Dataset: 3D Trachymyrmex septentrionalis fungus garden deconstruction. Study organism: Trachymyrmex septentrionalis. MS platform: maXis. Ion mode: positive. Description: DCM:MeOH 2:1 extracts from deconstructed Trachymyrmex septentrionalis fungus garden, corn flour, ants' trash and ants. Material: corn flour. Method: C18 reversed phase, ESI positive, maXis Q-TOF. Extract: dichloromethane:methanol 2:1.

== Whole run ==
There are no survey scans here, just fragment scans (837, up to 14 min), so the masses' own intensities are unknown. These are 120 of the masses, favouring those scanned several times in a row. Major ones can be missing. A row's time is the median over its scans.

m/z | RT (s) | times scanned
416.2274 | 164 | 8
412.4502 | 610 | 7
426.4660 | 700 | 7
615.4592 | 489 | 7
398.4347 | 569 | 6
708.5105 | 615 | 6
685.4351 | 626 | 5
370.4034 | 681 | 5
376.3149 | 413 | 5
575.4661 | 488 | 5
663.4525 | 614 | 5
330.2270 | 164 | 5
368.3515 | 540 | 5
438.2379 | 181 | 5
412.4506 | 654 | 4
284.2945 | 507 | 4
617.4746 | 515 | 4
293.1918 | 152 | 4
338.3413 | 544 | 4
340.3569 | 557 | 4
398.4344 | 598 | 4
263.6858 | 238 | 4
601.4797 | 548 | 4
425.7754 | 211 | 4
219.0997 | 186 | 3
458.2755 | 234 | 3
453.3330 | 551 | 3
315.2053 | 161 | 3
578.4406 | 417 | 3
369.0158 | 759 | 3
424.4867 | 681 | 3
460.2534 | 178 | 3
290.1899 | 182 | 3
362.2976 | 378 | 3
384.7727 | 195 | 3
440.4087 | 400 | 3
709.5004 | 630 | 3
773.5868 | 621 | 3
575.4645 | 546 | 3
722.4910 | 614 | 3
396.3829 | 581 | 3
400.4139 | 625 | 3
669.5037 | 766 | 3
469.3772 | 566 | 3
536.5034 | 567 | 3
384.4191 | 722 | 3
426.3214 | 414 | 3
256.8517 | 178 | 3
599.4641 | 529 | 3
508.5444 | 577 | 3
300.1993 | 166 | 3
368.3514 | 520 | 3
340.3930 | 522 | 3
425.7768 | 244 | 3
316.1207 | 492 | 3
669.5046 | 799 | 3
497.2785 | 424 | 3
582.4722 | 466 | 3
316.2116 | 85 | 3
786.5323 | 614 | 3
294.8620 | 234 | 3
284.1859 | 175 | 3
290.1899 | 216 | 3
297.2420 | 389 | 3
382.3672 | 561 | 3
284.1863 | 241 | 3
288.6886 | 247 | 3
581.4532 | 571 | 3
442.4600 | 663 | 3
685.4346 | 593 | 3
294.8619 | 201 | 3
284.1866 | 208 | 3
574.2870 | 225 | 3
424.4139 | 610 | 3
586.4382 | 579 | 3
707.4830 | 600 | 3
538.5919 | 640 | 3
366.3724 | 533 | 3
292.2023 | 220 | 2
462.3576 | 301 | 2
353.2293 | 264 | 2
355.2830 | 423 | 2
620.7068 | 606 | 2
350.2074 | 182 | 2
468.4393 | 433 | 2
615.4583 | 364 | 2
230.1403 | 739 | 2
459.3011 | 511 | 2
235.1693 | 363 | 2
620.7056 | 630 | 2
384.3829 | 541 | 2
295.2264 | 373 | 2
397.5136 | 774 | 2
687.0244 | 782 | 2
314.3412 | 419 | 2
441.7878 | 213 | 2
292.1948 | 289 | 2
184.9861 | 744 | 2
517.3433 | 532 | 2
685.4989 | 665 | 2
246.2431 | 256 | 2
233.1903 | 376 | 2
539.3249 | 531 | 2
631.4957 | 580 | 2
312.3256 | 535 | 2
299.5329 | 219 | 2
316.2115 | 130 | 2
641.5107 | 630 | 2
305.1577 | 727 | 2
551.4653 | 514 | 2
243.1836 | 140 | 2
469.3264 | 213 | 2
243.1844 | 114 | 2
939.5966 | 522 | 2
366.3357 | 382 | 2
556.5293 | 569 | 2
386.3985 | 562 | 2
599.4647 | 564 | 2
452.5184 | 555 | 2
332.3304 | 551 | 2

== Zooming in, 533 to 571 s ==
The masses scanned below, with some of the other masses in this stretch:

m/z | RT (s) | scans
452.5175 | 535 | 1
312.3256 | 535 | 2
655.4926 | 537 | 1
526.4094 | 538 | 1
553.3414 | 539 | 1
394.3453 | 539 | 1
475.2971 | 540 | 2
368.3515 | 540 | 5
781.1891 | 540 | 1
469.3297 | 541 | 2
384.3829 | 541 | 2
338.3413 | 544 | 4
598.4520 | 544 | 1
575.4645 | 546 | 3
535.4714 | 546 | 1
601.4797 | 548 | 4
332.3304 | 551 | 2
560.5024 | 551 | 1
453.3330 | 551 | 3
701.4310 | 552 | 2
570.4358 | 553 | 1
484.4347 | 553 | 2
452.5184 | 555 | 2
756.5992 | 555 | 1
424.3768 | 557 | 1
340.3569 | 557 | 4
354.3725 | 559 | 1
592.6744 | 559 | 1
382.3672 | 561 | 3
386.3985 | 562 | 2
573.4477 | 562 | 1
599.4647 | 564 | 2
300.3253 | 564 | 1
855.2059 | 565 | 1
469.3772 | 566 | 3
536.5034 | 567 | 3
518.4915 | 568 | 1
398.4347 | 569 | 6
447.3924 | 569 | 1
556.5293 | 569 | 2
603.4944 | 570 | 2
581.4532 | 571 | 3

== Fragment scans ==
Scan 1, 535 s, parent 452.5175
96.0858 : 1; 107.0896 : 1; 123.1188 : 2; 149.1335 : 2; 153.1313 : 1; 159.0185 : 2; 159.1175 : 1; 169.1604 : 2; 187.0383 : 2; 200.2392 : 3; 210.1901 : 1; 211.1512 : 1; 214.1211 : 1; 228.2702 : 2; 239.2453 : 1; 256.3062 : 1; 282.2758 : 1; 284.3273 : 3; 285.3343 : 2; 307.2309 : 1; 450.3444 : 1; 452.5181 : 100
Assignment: Ion formula probably C31H66N+. This scan alone may not settle the call.

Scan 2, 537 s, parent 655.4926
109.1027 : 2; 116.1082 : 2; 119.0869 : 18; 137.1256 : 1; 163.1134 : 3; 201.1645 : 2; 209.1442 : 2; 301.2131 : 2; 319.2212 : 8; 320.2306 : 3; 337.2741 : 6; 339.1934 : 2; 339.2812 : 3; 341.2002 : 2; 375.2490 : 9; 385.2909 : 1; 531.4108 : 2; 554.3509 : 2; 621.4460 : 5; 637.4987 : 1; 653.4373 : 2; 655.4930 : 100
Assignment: Small ions: 163.1134 C11H15O+, 119.0869 C9H11+, 116.1082 C6H14NO+.

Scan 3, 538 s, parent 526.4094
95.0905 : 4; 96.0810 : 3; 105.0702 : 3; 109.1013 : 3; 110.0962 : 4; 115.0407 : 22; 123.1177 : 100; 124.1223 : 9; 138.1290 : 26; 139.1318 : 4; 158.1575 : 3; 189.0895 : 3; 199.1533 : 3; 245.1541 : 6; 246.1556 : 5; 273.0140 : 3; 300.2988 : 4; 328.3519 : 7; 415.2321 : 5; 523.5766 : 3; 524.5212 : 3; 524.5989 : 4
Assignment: Ion formula probably C30H56NO6+. (p = 0.78).
Peaks:
  m/z 123.1177 C9H15+
  m/z 138.1290 C9H16N+
  m/z 245.1541 C16H21O2+

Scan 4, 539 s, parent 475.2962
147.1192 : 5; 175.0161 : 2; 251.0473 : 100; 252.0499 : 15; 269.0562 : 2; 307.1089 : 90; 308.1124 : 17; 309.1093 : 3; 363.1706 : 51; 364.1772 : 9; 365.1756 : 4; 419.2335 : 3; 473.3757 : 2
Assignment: C28H44O4P+; most likely C28H43O4P as [M+H]+. No structure assigned. (p = 0.89).
Peaks:
  m/z 251.0473 C12H12O4P+
  m/z 307.1089 C16H20O4P+

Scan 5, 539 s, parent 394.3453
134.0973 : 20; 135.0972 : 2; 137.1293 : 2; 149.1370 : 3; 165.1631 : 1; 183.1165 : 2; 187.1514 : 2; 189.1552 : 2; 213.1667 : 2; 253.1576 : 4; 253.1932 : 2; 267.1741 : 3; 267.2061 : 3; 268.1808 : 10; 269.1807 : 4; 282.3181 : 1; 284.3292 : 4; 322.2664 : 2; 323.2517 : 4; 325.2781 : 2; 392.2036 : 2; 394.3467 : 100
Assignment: The ion is C28H44N+. This scan alone may not settle the call.

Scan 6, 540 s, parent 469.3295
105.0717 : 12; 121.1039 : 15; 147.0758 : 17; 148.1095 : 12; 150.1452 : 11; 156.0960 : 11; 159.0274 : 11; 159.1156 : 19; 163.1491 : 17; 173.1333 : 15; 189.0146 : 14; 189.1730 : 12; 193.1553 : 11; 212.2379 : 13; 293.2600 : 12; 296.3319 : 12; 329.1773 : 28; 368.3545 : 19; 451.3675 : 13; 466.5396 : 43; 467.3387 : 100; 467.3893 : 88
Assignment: Small ions: 173.1333 C13H17+, 163.1491 C12H19+.

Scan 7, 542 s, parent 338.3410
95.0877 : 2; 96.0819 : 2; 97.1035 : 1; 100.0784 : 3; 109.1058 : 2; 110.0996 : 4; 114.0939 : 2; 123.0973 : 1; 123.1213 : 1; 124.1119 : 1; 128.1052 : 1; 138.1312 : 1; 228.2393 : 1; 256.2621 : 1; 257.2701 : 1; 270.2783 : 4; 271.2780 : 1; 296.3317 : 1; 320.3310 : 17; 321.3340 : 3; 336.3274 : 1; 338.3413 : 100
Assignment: The ion is C22H44NO+. This scan alone may not settle the call. (p = 0.92).
Peaks:
  m/z 96.0819 C6H10N+
  m/z 124.1119 C8H14N+
  m/z 270.2783 C17H36NO+
  m/z 296.3317 C20H42N+
  m/z 320.3310 C22H42N+
  m/z 338.3413 C22H44NO+ (precursor)

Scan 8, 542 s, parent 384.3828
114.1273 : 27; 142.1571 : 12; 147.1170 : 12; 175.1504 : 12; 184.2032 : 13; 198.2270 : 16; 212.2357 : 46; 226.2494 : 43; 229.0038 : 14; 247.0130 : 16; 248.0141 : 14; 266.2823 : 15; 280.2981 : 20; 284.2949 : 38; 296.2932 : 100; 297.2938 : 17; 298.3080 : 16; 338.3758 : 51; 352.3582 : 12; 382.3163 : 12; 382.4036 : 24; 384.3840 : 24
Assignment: The ion is C24H50NO2+. This scan alone may not settle the call.

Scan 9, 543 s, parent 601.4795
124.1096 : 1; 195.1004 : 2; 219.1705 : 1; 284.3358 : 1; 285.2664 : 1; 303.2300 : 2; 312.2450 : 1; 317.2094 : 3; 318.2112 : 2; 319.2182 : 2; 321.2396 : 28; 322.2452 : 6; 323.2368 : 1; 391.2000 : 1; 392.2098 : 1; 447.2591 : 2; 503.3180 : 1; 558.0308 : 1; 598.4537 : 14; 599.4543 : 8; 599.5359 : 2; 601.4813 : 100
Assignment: Ion formula probably C36H66NaO5+. (p = 0.72).
Structure candidates for C36H66O5 [M+Na]+, most likely first:
  CCCCCCC(O)CC=CCCCCCCCC(=O)OC(=O)CCCCCCCC=CCC(O)CCCCCC, p=0.21
  12-[(12R)-12-hydroxyoctadec-9-enoyl]oxyoctadec-2-enoic acid, CCCCCCC(O)CC=CCCCCCCCC(=O)OC(CCCCCC)CCCCCCCCC=CC(=O)O, p=0.06
  CCCCCCC(CC=CCCCCCCCC(=O)O)OC(CC=CCCCCCCCC(=O)O)CCCCCC, p=0.05
  CCCCCC=CCCC(CCCCCCCC(=O)O)OC(CCC=CCCCCC)CCCCCCCC(=O)O, p=0.05
  something else, p=0.63
Peaks:
  m/z 195.1004 C9H16NaO3+
  m/z 303.2300 C18H32NaO2+
  m/z 317.2094 C18H30NaO3+
  m/z 321.2396 C18H34NaO3+
  m/z 601.4813 C36H66NaO5+ (precursor)

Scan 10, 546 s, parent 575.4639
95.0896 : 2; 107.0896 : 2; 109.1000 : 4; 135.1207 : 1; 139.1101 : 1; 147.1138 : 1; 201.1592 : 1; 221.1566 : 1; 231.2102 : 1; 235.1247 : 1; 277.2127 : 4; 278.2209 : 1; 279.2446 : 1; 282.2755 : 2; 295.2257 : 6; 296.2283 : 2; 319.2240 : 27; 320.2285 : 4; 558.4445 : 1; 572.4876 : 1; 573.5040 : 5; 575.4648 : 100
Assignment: Ion formula probably C36H63O5+. This scan alone may not settle the call.

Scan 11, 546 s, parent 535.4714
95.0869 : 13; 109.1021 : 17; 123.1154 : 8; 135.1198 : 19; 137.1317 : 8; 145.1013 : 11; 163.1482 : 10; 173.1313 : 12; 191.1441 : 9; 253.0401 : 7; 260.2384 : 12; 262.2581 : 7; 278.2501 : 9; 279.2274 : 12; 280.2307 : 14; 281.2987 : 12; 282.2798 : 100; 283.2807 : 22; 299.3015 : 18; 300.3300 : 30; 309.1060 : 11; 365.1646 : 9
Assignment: Ion formula probably C34H63O4+. This scan alone may not settle the call. Much of the strong signal is not assigned to this ion.

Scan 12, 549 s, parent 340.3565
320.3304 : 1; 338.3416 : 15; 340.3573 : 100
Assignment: Ion formula probably C22H46NO+.

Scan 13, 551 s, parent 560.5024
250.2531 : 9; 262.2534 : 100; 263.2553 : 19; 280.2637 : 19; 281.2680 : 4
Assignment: A weak lead: Cer 36:4;O2, C36H65NO3, [M+H]+. (p = 0.51).
Peaks:
  m/z 250.2531 C17H32N+
  m/z 262.2534 C18H32N+
  m/z 280.2637 C18H34NO+

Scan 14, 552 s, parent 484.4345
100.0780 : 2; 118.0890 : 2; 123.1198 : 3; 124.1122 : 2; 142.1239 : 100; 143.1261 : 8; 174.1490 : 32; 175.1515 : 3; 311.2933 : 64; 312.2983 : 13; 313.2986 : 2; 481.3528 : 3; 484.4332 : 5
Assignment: Ion formula probably C29H58NO4+. This scan alone may not settle the call. (p = 0.83).
Peaks:
  m/z 142.1239 C8H16NO+
  m/z 174.1490 C9H20NO2+
  m/z 484.4332 C29H58NO4+ (precursor)

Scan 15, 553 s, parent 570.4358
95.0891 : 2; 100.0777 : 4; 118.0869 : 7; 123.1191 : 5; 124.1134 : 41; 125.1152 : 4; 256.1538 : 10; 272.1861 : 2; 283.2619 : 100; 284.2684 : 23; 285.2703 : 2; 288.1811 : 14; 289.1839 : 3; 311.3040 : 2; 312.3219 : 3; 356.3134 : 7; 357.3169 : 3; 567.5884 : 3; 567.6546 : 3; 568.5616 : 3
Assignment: Ion formula probably C32H60NO7+. This scan alone may not settle the call.

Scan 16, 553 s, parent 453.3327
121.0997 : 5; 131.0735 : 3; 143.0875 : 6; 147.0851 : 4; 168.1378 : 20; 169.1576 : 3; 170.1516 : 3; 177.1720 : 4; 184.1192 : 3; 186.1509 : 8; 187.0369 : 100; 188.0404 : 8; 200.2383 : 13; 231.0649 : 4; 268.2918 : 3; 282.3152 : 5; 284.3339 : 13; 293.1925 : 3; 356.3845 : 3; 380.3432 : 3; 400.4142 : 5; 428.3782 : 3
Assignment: Ion formula probably C28H46NaO3+. This scan alone may not settle the call. (p = 0.79).
Peaks:
  m/z 187.0369 C9H8NaO3+

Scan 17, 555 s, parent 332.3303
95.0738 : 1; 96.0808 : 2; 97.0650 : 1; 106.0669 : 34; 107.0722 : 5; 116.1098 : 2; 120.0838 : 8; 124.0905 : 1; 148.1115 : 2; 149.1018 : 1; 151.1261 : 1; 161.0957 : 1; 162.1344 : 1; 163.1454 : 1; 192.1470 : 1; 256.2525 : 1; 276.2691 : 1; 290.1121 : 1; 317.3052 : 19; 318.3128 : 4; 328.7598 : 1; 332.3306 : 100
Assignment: The ion is C23H42N+. This scan alone may not settle the call.

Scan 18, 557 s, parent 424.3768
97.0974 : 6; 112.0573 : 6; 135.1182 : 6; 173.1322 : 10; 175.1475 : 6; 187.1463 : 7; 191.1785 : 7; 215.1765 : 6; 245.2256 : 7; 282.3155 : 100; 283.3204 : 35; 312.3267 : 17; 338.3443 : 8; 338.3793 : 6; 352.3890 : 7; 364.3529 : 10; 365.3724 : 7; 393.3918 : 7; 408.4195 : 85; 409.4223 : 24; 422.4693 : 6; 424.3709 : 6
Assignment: Ion formula probably C26H50NO3+.

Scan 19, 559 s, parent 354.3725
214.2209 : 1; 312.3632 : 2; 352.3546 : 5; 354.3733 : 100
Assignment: The ion is C23H48NO+. This scan alone may not settle the call.

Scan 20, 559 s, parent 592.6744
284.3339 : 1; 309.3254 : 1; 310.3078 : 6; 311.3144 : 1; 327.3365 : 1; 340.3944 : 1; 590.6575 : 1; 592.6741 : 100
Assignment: Ion formula probably C41H86N+.

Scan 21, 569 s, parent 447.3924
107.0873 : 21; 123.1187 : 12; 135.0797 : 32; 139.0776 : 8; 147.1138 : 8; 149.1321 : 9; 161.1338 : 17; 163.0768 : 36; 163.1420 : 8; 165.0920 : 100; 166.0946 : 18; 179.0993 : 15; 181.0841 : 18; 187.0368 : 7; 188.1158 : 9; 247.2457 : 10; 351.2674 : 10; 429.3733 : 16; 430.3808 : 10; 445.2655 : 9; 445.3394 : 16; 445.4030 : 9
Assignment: Small ions: 161.1338 C12H17+.

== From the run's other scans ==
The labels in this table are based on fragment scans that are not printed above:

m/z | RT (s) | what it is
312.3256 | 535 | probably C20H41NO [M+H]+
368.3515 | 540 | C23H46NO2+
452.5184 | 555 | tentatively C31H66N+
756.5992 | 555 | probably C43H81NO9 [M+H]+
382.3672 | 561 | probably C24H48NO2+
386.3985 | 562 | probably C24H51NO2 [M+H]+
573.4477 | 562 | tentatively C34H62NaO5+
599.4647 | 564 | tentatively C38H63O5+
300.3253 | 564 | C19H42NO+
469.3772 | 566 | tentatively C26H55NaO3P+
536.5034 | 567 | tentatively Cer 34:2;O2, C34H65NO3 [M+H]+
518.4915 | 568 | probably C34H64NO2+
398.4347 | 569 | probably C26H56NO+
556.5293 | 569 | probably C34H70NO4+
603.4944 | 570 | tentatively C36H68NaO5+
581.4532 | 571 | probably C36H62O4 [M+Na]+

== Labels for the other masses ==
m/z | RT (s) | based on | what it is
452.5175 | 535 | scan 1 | tentatively C31H66N+
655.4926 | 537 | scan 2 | unlabelled
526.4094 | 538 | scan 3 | tentatively C30H56NO6+
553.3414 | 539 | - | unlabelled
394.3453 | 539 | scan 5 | probably C28H44N+
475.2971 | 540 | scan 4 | probably C28H43O4P [M+H]+
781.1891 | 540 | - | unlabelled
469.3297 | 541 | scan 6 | unlabelled
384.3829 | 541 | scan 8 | probably C24H50NO2+
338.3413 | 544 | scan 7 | probably C22H44NO+
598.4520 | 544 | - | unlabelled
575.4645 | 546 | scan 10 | tentatively C36H63O5+
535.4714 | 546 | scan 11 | tentatively C34H63O4+ (the spectrum may be mixed)
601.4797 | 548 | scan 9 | tentatively C36H66NaO5+
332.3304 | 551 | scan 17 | probably C23H42N+
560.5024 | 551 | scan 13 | tentatively Cer 36:4;O2, C36H65NO3 [M+H]+
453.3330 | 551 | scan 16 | tentatively C28H46NaO3+
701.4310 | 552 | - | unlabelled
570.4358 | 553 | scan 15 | tentatively C32H60NO7+
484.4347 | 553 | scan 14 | tentatively C29H58NO4+
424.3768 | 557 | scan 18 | tentatively C26H50NO3+
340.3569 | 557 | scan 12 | tentatively C22H46NO+
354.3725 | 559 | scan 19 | probably C23H48NO+
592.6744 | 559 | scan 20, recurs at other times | tentatively C41H86N+ (perhaps background, or a peak's tail)
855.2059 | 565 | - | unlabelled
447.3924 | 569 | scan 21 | unlabelled